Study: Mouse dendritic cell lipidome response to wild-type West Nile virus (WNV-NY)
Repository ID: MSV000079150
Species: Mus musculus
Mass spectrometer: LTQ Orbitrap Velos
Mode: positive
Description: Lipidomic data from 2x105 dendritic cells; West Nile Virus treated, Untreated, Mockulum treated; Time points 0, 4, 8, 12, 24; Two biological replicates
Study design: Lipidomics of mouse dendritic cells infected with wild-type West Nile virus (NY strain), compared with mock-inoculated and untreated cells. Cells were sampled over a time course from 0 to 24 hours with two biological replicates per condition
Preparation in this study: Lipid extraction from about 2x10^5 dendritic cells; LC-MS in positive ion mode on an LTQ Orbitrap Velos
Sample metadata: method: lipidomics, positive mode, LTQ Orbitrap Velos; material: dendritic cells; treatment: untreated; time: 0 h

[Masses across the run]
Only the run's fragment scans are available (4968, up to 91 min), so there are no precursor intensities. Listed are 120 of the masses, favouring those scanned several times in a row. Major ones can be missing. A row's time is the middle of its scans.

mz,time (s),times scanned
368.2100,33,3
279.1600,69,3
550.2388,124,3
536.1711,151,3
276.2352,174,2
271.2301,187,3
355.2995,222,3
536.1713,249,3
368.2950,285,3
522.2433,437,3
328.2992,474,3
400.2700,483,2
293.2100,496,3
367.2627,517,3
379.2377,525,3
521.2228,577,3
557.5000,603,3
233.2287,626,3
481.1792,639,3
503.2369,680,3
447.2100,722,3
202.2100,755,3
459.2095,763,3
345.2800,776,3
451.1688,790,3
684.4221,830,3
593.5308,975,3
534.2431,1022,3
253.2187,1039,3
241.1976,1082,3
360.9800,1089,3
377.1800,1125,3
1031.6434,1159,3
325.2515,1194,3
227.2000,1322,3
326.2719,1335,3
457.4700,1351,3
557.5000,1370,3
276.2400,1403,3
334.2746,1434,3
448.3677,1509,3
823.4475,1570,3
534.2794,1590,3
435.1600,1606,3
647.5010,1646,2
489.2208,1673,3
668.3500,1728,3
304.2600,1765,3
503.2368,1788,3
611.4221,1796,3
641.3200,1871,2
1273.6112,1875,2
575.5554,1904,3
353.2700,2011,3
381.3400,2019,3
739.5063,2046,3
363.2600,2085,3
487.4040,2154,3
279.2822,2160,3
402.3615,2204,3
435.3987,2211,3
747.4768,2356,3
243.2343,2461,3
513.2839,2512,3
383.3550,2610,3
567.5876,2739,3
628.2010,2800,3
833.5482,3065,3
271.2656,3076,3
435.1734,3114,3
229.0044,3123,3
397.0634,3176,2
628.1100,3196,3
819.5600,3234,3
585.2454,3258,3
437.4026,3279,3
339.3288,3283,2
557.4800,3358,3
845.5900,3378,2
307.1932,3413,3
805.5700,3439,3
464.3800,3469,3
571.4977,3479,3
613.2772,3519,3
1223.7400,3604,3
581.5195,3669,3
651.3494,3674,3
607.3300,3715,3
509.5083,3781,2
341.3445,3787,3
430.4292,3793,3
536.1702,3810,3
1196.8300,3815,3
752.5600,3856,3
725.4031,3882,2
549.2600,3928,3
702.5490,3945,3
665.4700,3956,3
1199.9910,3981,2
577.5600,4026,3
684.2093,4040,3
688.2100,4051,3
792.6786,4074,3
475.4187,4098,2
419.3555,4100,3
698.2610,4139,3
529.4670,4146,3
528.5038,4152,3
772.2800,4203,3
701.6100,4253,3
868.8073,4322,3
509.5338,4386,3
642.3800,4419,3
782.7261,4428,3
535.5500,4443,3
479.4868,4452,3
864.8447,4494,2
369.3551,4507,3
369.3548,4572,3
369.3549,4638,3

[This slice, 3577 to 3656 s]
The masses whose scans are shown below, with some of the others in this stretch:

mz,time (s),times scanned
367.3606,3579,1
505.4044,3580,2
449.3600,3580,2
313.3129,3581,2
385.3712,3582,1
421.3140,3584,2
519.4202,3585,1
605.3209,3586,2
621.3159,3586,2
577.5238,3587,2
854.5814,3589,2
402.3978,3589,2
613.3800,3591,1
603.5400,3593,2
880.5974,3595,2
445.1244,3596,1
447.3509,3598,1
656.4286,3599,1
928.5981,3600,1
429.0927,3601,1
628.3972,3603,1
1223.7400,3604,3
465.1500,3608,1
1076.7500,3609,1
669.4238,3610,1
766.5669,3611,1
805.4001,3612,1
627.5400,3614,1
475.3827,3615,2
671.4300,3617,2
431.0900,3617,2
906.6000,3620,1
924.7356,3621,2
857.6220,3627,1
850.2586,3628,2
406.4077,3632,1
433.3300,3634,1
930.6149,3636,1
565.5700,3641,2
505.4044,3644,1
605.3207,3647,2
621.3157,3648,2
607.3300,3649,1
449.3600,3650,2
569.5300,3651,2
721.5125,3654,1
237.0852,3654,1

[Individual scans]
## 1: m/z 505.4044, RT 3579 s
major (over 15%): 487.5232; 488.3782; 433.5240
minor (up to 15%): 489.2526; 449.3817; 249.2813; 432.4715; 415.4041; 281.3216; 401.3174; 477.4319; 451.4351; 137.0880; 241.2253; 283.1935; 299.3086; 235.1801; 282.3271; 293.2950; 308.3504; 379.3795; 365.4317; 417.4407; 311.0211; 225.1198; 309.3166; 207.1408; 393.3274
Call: Best ion formula, uncertain: C30H53N2O4+.

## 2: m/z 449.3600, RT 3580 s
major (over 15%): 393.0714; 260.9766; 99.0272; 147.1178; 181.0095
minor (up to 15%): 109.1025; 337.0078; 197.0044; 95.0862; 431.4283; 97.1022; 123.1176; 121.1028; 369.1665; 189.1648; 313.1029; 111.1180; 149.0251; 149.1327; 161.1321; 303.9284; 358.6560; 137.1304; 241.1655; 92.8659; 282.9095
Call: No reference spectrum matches. Formula: undetermined. By mass alone: 147.1178 C11H15+, 123.1176 C9H15+, 109.1025 C8H13+, 97.1022 C7H13+, 95.0862 C7H11+.

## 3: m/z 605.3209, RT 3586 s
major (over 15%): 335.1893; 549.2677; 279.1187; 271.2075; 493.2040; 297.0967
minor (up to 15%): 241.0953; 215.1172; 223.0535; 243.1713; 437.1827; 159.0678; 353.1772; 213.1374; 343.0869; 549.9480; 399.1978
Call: Composition C33H51O6P2+; not identified further. A better scan would help confirm this.

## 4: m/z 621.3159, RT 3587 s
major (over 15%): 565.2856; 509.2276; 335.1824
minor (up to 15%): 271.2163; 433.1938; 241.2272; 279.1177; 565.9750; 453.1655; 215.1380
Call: Composition C33H51O7P2+; not identified further. A better scan would help confirm this.

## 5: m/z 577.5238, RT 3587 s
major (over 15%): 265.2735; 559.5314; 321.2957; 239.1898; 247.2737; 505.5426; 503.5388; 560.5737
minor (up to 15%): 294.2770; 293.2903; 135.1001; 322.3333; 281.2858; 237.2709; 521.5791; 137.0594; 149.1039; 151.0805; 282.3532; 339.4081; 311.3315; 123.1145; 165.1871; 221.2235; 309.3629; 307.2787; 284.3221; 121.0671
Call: Composition C37H69O4+; not identified further. A better scan would help confirm this. Much of the strong signal is not assigned to this ion.

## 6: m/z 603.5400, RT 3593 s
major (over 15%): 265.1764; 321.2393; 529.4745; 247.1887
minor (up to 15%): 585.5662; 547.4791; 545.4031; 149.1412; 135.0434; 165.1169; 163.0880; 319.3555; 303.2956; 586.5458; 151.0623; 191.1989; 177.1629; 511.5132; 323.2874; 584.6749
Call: Best ion formula, uncertain: C39H71O4+.

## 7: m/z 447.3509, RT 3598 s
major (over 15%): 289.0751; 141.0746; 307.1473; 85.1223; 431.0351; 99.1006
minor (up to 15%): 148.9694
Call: Best ion formula, uncertain: C28H47O4+. A better scan would help confirm this. Much of the strong signal is not assigned to this ion.

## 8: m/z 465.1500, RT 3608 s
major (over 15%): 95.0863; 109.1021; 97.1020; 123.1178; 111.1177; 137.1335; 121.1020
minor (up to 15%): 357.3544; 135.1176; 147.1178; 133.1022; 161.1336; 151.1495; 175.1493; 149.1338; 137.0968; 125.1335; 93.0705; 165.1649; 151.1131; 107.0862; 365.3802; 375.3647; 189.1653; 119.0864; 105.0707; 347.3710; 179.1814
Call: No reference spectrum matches. Ranked ion formulas (unconfirmed): C16H25N4O12+ 0.42; C15H29O16+ 0.24; C26H26O6P+ 0.13. By mass alone: 165.1649 C12H21+, 161.1336 C12H17+, 151.1495 C11H19+, 151.1131 C10H15O+, 149.1338 C11H17+, 147.1178 C11H15+, 137.1335 C10H17+, 135.1176 C10H15+, 133.1022 C10H13+, 125.1335 C9H17+, 123.1178 C9H15+, 121.1020 C9H13+, 111.1177 C8H15+, 109.1021 C8H13+, 107.0862 C8H11+, 97.1020 C7H13+, 95.0863 C7H11+, 93.0705 C7H9+.

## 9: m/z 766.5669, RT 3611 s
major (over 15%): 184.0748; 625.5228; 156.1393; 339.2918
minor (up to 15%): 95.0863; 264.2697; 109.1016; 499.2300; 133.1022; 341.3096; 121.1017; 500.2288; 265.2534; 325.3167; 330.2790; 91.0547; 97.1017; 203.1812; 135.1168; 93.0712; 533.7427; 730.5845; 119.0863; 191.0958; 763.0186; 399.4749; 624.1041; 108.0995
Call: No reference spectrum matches. Formula: undetermined. By mass alone: 109.1016 C8H13+, 95.0863 C7H11+.

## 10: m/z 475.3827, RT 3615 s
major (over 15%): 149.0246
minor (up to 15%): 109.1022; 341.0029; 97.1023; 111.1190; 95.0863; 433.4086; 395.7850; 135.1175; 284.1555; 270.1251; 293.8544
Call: C30H51O4+; most likely C30H50O4 as [M+H]+. No structure assigned. (p = 0.93). Class: Benzene and substituted derivatives.
Peak formulas, by exact mass:
  m/z 149.0246 C8H5O3+
  m/z 109.1022 C8H13+
  m/z 97.1023 C7H13+
  m/z 95.0863 C7H11+

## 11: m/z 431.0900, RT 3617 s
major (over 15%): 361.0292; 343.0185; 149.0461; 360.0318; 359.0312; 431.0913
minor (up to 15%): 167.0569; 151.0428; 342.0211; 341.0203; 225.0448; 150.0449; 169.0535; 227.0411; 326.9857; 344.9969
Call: Reads as metal adduct ion. (p = 0.54)

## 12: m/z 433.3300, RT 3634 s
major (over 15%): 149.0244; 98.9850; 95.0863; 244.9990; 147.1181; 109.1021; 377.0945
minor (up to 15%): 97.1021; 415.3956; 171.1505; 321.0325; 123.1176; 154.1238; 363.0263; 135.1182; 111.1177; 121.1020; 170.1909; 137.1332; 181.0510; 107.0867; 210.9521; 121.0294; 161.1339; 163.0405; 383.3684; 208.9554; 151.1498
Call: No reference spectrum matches. Formula: undetermined. By mass alone: 171.1505 C9H19N2O+, 154.1238 C9H16NO+, 147.1181 C11H15+, 137.1332 C10H17+, 135.1182 C10H15+, 123.1176 C9H15+, 121.1020 C9H13+, 111.1177 C8H15+, 109.1021 C8H13+, 107.0867 C8H11+, 97.1021 C7H13+, 95.0863 C7H11+.

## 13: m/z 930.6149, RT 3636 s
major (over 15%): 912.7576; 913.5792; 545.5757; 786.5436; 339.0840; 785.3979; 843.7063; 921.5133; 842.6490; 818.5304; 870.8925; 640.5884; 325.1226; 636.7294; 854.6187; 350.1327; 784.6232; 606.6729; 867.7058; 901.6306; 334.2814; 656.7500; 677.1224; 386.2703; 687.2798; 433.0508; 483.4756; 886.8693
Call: Best ion formula, uncertain: C49H89NO13P+.

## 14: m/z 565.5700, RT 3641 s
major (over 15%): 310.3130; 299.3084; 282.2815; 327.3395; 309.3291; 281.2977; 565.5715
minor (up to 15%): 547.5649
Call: Likely N-[2-(hexadecanoylamino)ethyl]octadecanamide, CCCCCCCCCCCCCCCCCC(=O)NCCNC(=O)CCCCCCCCCCCCCCC or a close isomer (C36H72N2O2, [M+H]+). (p = 0.73). Class: Fatty Acyls.
Peak formulas, by exact mass:
  m/z 565.5715 C36H73N2O2+ precursor
  m/z 327.3395 C20H43N2O+
  m/z 310.3130 C20H40NO+
  m/z 309.3291 C20H41N2+
  m/z 299.3084 C18H39N2O+
  m/z 282.2815 C18H36NO+
  m/z 281.2977 C18H37N2+

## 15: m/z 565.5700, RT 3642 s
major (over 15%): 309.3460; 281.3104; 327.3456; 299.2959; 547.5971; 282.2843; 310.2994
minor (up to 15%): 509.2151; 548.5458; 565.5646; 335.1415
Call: Composition C36H73N2O2+; not identified further. A better scan would help confirm this. Much of the strong signal is not assigned to this ion.

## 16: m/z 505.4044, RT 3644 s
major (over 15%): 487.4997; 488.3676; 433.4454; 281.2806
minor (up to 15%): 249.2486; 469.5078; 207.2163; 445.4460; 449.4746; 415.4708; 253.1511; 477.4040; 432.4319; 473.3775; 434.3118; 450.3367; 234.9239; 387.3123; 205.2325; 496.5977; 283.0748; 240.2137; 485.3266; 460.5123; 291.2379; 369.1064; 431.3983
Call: Best ion formula, uncertain: C30H53N2O4+. A better scan would help confirm this.

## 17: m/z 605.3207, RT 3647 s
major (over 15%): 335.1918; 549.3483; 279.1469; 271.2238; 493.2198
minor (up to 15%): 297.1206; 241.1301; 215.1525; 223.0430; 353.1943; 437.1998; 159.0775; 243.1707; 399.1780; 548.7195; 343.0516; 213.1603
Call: Composition C33H51O6P2+; not identified further. A better scan would help confirm this. Much of the strong signal is not assigned to this ion.

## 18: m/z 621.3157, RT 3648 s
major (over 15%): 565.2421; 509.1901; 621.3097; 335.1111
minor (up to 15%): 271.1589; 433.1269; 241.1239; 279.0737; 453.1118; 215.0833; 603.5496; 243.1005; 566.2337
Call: Composition C33H51O7P2+; not identified further. A better scan would help confirm this. Much of the strong signal is not assigned to this ion.

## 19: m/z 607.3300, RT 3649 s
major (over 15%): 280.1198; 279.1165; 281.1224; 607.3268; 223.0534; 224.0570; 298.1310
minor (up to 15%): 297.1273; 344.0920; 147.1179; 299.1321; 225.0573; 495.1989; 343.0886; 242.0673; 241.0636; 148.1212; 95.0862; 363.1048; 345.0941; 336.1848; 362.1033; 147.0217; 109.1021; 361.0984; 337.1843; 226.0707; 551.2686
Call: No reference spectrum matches. Formula: undetermined. By mass alone: 147.1179 C11H15+, 109.1021 C8H13+, 95.0862 C7H11+.

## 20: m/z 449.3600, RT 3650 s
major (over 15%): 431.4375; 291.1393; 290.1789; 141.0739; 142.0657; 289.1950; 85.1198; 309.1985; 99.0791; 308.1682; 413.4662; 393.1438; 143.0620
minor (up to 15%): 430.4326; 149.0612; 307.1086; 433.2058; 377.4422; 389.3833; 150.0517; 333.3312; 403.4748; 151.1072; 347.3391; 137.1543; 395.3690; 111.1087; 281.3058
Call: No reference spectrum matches. Formula: undetermined. By mass alone: 143.0620 C9H7N2+, 142.0657 C10H8N+.

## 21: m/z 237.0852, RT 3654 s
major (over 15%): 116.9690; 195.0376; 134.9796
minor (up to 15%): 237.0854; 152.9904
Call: Likely calcium adduct ion: CaC8H21O3S+. (p = 0.93)

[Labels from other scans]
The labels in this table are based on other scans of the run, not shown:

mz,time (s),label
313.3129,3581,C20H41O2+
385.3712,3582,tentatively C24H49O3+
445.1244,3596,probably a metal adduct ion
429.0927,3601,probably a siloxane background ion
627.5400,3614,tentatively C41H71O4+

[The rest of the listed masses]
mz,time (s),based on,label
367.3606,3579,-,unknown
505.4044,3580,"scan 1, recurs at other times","tentatively C30H53N2O4+ (perhaps background, or a peak's tail)"
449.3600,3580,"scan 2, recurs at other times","unknown (perhaps background, or a peak's tail)"
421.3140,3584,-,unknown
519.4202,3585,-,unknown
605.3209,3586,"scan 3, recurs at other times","probably C33H51O6P2+ (perhaps background, or a peak's tail)"
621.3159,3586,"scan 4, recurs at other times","probably C33H51O7P2+ (perhaps background, or a peak's tail)"
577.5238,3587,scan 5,probably C37H69O4+ (the spectrum may be mixed)
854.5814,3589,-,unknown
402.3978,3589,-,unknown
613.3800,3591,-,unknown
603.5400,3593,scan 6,tentatively C39H71O4+
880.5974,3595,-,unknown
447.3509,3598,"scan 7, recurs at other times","tentatively C28H47O4+ (the spectrum may be mixed) (perhaps background, or a peak's tail)"
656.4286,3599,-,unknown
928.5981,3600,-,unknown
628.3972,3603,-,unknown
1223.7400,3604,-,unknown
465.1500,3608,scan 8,unknown
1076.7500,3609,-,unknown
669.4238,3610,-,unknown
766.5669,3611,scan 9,unknown
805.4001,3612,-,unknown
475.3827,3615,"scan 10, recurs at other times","probably C30H50O4 [M+H]+ (perhaps background, or a peak's tail)"
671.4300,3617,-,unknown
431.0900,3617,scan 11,probably a metal adduct ion
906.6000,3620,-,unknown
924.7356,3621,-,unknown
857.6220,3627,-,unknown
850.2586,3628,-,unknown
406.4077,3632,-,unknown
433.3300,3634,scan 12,unknown
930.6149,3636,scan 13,tentatively C49H89NO13P+
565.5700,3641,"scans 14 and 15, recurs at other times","likely N-[2-(hexadecanoylamino)ethyl]octadecanamide or an isomer, C36H72N2O2 [M+H]+, usually a lab contaminant (perhaps background, or a peak's tail)"
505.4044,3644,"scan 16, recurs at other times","tentatively C30H53N2O4+ (perhaps background, or a peak's tail)"
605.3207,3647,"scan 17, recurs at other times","probably C33H51O6P2+ (the spectrum may be mixed) (perhaps background, or a peak's tail)"
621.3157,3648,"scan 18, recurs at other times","probably C33H51O7P2+ (the spectrum may be mixed) (perhaps background, or a peak's tail)"
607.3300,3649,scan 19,unknown
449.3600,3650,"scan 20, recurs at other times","unknown (perhaps background, or a peak's tail)"
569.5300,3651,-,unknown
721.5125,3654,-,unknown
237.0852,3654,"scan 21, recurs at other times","probably a calcium adduct ion (perhaps background, or a peak's tail)"